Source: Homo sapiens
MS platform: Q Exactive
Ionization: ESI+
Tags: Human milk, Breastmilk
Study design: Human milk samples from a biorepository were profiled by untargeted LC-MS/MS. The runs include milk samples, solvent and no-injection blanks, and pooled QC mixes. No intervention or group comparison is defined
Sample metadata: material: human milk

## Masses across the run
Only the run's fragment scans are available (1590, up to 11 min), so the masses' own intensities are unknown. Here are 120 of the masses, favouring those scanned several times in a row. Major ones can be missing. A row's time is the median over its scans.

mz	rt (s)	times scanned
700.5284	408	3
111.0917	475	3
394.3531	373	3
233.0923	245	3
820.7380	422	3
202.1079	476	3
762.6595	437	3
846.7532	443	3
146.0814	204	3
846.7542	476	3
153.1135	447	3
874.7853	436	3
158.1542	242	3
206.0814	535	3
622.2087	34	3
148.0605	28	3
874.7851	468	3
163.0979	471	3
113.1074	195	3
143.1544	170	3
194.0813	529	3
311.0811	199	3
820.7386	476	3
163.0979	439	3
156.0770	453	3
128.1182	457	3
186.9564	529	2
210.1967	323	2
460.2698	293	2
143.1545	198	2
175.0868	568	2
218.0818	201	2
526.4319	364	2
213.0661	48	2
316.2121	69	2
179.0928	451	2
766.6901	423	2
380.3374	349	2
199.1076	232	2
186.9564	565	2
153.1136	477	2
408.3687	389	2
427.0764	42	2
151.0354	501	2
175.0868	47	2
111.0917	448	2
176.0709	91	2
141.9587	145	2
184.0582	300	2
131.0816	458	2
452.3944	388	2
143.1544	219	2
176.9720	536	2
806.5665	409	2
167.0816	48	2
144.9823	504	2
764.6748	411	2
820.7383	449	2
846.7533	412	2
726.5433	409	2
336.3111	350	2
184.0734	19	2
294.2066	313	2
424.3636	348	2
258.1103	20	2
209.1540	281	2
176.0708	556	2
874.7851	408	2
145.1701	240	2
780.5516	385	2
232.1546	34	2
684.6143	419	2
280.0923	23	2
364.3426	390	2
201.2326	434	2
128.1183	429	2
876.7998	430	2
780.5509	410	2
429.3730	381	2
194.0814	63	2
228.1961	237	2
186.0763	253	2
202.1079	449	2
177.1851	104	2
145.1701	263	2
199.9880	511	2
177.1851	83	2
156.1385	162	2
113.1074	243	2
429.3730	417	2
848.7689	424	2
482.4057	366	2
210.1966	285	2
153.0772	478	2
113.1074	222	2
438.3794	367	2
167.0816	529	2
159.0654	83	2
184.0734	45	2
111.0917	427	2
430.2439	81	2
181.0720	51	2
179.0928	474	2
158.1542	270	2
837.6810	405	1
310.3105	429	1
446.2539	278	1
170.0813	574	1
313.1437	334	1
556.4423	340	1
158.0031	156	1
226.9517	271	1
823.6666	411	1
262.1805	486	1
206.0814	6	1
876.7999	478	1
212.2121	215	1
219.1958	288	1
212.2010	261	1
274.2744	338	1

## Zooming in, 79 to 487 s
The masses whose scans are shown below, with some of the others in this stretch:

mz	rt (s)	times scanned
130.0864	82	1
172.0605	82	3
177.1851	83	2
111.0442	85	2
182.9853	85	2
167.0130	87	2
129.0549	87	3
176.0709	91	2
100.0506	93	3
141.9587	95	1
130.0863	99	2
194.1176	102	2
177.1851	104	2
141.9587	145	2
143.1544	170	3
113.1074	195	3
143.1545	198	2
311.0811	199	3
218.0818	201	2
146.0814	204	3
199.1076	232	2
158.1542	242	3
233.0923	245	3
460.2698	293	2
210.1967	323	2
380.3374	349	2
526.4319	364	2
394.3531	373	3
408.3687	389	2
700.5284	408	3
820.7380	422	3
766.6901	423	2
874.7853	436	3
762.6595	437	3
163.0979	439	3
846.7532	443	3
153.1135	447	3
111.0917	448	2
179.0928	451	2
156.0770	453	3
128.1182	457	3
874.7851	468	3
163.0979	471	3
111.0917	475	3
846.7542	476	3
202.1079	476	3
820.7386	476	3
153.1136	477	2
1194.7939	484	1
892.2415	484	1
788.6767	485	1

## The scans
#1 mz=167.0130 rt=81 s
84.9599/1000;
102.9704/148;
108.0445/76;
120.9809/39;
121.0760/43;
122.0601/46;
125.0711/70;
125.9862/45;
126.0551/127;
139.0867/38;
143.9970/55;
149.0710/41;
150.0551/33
Probably not a sample metabolite as such: calcium adduct ion, CaC5H7N2O2+.

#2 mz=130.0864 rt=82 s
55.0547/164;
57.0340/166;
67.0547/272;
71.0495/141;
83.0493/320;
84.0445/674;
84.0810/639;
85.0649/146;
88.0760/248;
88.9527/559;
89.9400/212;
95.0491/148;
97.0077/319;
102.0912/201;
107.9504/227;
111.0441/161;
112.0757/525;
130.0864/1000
Likely formula C6H11NO2 ([M+H]+, ion C6H12NO2+).
Peaks: 130.0864 precursor; 112.0757 C6H10NO+; 102.0912 C5H12NO+; 95.0491 C6H7O+; 88.0760 C4H10NO+; 85.0649 C5H9O+; 84.0810 C5H10N+; 84.0445 C4H6NO+; 83.0493 C5H7O+; 71.0495 C4H7O+; 67.0547 C5H7+; 57.0340 C3H5O+; 55.0547 C4H7+
Ranked candidates for C6H8O2 [M+NH4]+: 0.14 2-Hydroxy-3-methyl-2-cyclopenten-1-one, CC1=C(O)C(=O)CC1; 0.04 4-hydroxyhex-2-ynal, CCC(O)C#CC=O; 0.82 other

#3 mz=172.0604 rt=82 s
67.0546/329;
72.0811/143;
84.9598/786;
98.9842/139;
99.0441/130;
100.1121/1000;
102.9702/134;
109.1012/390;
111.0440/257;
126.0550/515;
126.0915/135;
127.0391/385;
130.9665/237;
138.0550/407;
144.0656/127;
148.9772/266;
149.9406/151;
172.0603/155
Ion formula C7H10NO4+; adduct and structure open. This scan alone may not settle the call. Much of the strong signal is not assigned to this ion.

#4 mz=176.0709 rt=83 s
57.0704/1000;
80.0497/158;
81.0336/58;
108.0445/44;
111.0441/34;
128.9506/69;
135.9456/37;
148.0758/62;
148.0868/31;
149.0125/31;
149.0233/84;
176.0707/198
Best ion formula, uncertain: C10H10NO2+. May be an in-source fragment.

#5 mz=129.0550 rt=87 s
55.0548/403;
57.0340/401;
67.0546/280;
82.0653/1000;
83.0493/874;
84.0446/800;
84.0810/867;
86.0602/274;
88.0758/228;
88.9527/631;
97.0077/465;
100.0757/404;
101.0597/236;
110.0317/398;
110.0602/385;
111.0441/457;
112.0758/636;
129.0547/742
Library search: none. Formula: undetermined. Neutral losses: H2O to 111.0441, CO to 101.0597, CH2O2 to 83.0493, C2H2O3 to 55.0548. Fragments with one fitting formula: 111.0441 C6H7O2+, 101.0597 C5H9O2+, 84.0446 C4H6NO+, 83.0493 C5H7O+, 67.0546 C5H7+, 57.0340 C3H5O+. Possible markers: 84.0446 (glutamate or glutamine fragment).

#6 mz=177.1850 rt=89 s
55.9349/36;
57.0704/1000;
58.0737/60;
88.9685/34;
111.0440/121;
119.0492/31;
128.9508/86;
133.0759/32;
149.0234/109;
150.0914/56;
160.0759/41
Best ion formula, uncertain: C10H25O2+.
Peaks: 57.0704 C4H9+

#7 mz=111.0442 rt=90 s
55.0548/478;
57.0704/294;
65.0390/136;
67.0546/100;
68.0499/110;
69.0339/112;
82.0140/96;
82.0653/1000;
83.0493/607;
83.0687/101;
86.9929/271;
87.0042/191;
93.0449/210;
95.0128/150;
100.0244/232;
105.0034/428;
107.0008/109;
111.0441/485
Likely formula C6H6O2 ([M+H]+, ion C6H7O2+).

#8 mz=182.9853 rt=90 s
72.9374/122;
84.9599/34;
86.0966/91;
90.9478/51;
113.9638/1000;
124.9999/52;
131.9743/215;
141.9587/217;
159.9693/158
Reads as inorganic or metal-containing ion.

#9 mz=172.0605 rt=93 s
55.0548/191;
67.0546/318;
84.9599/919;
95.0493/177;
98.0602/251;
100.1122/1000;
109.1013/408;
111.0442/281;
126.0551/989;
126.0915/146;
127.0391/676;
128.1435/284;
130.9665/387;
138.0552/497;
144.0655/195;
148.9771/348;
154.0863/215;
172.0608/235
Ion formula C7H10NO4+; adduct and structure open. This scan alone may not settle the call.

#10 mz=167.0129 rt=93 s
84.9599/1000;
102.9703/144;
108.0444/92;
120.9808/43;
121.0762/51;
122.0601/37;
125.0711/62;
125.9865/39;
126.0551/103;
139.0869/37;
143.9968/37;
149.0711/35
Probably not a sample metabolite as such: calcium adduct ion, CaC5H7N2O2+.

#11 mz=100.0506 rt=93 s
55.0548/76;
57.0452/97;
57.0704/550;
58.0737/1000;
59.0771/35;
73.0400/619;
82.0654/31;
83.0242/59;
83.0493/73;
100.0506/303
Likely formula C3H5N3O ([M+H]+, ion C3H6N3O+). Much of the strong signal is not assigned to this ion.

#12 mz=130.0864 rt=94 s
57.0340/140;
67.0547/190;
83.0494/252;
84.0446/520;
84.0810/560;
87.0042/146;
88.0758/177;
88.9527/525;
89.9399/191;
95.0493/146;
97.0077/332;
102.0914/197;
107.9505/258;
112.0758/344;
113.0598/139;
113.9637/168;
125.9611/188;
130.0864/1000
Likely formula C6H11NO2 ([M+H]+, ion C6H12NO2+).
Peaks: 130.0864 precursor; 113.0598 C6H9O2+; 112.0758 C6H10NO+; 102.0914 C5H12NO+; 95.0493 C6H7O+; 88.0758 C4H10NO+; 84.0810 C5H10N+; 84.0446 C4H6NO+; 83.0494 C5H7O+; 67.0547 C5H7+; 57.0340 C3H5O+

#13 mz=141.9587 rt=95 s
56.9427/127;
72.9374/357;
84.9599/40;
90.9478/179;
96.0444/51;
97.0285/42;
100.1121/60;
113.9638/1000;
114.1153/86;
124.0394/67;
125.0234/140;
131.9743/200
Reads as inorganic or metal-containing ion.

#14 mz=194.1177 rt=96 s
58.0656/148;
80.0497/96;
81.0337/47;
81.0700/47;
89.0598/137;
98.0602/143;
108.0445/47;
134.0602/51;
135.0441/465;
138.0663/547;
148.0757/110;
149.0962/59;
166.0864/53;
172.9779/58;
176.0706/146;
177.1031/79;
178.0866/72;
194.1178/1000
Likely formula C11H15NO2 ([M+H]+, ion C11H16NO2+).
Peaks: 194.1178 precursor; 178.0866 C10H12NO2+; 166.0864 C9H12NO2+; 149.0962 C10H13O+; 148.0757 C9H10NO+; 135.0441 C8H7O2+; 134.0602 C8H8NO+; 108.0445 C6H6NO+; 98.0602 C5H8NO+; 81.0700 C6H9+; 81.0337 C5H5O+; 80.0497 C5H6N+; 58.0656 C3H8N+

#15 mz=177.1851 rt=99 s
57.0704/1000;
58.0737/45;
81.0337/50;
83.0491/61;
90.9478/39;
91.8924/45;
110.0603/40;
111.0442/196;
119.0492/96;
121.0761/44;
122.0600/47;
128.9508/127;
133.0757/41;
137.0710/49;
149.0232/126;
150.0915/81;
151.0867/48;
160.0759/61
Best ion formula, uncertain: C10H25O2+.
Peaks: 57.0704 C4H9+

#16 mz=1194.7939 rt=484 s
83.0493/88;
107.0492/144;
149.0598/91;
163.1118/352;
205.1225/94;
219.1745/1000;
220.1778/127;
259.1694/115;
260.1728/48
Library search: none. Formula: undetermined. Fragments with one fitting formula: 163.1118 C11H15O+, 107.0492 C7H7O+, 83.0493 C5H7O+.

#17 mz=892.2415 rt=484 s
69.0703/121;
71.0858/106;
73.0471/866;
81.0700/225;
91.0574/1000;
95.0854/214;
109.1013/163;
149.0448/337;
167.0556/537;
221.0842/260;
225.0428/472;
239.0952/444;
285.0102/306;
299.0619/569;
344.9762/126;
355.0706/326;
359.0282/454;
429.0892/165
Reads as siloxane background ion.

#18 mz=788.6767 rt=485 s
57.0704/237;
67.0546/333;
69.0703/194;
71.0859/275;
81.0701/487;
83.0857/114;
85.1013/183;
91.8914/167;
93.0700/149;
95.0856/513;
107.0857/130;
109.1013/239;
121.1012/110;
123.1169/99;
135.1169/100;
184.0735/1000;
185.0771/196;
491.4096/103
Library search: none. Formula: undetermined. Fragments with one fitting formula: 135.1169 C10H15+, 123.1169 C9H15+, 121.1012 C9H13+, 109.1013 C8H13+, 107.0857 C8H11+, 95.0856 C7H11+, 93.0700 C7H9+, 85.1013 C6H13+, 83.0857 C6H11+, 81.0701 C6H9+, 71.0859 C5H11+, 69.0703 C5H9+, 67.0546 C5H7+, 57.0704 C4H9+.

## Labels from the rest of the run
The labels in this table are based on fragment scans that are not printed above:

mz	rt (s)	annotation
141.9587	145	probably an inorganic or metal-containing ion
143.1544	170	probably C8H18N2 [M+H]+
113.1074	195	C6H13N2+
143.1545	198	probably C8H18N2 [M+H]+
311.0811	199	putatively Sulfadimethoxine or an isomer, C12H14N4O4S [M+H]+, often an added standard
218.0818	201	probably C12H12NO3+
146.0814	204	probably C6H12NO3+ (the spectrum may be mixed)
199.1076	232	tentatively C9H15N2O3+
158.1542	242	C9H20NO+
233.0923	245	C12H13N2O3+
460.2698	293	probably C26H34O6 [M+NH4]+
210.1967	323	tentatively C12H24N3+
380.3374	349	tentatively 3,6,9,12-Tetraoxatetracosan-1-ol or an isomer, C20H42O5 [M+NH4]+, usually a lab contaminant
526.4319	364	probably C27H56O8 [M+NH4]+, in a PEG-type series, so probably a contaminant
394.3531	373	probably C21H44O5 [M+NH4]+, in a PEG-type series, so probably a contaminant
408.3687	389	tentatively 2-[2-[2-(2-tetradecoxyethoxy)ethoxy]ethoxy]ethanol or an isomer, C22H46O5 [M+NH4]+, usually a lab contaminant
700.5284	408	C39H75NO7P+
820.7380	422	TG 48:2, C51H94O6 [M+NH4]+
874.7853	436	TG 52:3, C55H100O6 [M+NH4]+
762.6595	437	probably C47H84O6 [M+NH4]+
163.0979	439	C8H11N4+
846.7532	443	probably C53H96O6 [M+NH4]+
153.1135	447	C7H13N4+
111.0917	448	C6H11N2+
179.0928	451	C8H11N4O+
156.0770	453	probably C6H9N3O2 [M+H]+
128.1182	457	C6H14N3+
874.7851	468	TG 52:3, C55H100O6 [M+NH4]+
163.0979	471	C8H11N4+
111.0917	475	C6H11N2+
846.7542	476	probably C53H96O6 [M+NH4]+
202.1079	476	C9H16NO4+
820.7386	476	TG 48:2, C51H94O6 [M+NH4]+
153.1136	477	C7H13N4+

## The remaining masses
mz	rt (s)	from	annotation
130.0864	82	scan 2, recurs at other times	probably C6H11NO2 [M+H]+ (perhaps background, or a peak's tail)
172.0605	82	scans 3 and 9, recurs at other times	probably C7H10NO4+ (the spectrum may be mixed) (perhaps background, or a peak's tail)
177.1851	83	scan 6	tentatively C10H25O2+
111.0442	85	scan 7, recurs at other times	probably C6H6O2 [M+H]+ (perhaps background, or a peak's tail)
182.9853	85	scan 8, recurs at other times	probably an inorganic or metal-containing ion (perhaps background, or a peak's tail)
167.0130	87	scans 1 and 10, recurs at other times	probably a calcium adduct ion (perhaps background, or a peak's tail)
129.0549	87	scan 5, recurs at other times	unknown (perhaps background, or a peak's tail)
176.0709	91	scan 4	tentatively C10H10NO2+
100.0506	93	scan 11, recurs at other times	probably C3H5N3O [M+H]+ (the spectrum may be mixed) (perhaps background, or a peak's tail)
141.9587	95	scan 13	probably an inorganic or metal-containing ion
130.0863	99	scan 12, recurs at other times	probably C6H11NO2 [M+H]+ (perhaps background, or a peak's tail)
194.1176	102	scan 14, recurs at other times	probably C11H15NO2 [M+H]+ (perhaps background, or a peak's tail)
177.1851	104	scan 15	tentatively C10H25O2+
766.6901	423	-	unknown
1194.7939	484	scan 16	unknown
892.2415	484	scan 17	probably a siloxane background ion
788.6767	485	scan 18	unknown